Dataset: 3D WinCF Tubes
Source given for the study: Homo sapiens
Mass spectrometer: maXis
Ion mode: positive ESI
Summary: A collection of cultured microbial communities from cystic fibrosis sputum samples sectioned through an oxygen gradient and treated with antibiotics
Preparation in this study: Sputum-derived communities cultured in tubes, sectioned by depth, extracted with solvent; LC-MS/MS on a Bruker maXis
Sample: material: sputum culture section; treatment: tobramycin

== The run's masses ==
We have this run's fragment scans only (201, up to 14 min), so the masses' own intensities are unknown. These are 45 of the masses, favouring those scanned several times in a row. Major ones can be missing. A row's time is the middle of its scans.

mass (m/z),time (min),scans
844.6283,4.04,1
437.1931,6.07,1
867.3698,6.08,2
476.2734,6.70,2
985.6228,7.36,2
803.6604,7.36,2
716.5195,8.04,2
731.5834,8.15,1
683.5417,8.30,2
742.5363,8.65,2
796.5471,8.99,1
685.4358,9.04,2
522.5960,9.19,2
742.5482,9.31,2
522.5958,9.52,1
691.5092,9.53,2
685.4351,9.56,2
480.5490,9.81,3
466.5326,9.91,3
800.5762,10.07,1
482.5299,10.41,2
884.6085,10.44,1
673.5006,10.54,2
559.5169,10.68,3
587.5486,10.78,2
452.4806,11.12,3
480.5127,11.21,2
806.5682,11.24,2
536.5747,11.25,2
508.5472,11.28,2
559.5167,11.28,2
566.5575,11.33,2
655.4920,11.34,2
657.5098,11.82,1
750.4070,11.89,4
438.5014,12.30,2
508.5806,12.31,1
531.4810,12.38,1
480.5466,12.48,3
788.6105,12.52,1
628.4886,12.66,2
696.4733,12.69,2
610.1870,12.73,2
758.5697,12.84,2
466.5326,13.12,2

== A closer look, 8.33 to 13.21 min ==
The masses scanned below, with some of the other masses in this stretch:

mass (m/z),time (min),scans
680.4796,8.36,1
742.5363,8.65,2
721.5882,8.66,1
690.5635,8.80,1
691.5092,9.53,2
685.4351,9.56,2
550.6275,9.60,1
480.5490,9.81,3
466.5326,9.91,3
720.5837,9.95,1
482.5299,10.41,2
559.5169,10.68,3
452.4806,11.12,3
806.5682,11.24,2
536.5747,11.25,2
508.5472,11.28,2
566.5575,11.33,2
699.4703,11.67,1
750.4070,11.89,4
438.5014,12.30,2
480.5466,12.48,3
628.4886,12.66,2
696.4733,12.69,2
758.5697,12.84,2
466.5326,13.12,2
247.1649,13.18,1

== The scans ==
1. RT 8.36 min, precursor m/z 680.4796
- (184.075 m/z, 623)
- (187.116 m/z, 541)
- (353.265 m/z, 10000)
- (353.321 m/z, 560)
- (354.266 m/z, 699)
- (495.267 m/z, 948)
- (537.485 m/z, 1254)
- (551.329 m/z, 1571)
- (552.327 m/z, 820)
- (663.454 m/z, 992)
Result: Ion formula probably C42H67NO4P+. This scan alone may not settle the call.

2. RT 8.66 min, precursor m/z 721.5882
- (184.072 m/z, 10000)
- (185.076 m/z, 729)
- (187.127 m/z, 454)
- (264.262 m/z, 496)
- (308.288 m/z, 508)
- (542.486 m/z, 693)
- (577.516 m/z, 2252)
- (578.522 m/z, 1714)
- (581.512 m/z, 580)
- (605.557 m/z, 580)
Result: Ion formula probably C39H82N2O7P+.
Peaks:
- 578.522 C33H73NO4P+

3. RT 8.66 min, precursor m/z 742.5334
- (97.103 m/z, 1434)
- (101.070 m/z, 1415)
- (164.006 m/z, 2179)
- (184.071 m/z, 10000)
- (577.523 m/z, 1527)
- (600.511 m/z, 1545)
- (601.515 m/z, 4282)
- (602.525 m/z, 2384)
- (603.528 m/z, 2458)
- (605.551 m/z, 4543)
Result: Ion formula probably C41H77NO8P+.
Peaks:
- 605.551 C39H73O4+
- 602.525 C35H73NO4P+
- 601.515 C39H69O4+
- 600.511 C35H71NO4P+

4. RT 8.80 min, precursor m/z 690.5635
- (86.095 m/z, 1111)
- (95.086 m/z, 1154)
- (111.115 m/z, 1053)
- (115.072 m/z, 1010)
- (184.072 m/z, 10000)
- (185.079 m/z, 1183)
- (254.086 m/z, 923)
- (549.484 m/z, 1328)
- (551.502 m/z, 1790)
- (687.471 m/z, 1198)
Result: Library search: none. No confident formula. Small ions: 111.115 C8H15+, 95.086 C7H11+, 86.095 C5H12N+.

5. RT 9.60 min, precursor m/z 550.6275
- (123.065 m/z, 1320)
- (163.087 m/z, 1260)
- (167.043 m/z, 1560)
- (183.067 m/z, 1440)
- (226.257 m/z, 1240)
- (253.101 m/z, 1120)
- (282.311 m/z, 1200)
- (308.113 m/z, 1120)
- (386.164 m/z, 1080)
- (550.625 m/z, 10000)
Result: Ion formula probably C38H80N+. This scan alone may not settle the call. Some main peaks are unassigned, so the spectrum may be mixed.

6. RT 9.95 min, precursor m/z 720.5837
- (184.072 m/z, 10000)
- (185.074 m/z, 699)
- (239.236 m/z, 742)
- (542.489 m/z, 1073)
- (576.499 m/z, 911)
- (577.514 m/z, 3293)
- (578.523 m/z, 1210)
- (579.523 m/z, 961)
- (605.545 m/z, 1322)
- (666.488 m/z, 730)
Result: Tentatively the lipid PC O-32:0 (C40H82NO7P, [M+H]+). This scan alone may not settle the call.
Peaks:
- 578.523 C33H73NO4P+
- 239.236 C16H31O+

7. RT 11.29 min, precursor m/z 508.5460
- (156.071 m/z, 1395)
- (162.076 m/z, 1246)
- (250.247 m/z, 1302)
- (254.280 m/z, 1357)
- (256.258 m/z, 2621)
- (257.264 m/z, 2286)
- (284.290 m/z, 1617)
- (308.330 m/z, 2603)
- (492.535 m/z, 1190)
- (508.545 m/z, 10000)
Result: Ion formula probably C34H70NO+. This scan alone may not settle the call.

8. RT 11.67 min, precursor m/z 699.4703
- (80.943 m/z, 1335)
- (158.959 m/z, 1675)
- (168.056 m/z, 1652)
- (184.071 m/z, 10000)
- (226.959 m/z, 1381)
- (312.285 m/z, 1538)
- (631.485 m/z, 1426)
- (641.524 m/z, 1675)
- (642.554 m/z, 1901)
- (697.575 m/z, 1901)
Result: Ion formula probably C37H68N2O8P+.

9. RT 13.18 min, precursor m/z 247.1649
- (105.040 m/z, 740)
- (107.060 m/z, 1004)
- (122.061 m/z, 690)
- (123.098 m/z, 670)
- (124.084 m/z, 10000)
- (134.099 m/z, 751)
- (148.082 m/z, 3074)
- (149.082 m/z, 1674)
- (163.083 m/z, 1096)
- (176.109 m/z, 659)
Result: Ion formula probably C12H19N6+. This scan alone may not settle the call. Some main peaks are unassigned, so the spectrum may be mixed.

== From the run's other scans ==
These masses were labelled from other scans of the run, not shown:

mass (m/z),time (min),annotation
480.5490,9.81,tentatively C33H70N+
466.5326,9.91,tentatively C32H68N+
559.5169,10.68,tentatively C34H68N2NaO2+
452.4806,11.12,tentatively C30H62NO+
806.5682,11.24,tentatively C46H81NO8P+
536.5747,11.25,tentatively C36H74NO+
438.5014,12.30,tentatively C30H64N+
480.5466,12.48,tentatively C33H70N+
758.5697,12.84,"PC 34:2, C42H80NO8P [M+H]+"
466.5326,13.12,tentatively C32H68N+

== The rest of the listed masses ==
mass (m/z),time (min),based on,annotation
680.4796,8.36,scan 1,tentatively C42H67NO4P+
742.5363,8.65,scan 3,tentatively C41H77NO8P+
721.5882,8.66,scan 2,tentatively C39H82N2O7P+
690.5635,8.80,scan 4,unassigned
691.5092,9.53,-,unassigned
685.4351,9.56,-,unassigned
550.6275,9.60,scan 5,tentatively C38H80N+ (the spectrum may be mixed)
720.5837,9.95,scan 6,"tentatively PC O-32:0, C40H82NO7P [M+H]+"
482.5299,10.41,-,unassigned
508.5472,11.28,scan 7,tentatively C34H70NO+
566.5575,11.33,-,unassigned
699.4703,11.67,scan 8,tentatively C37H68N2O8P+
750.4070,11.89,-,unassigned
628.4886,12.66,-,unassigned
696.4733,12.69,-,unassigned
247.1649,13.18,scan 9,tentatively C12H19N6+ (the spectrum may be mixed)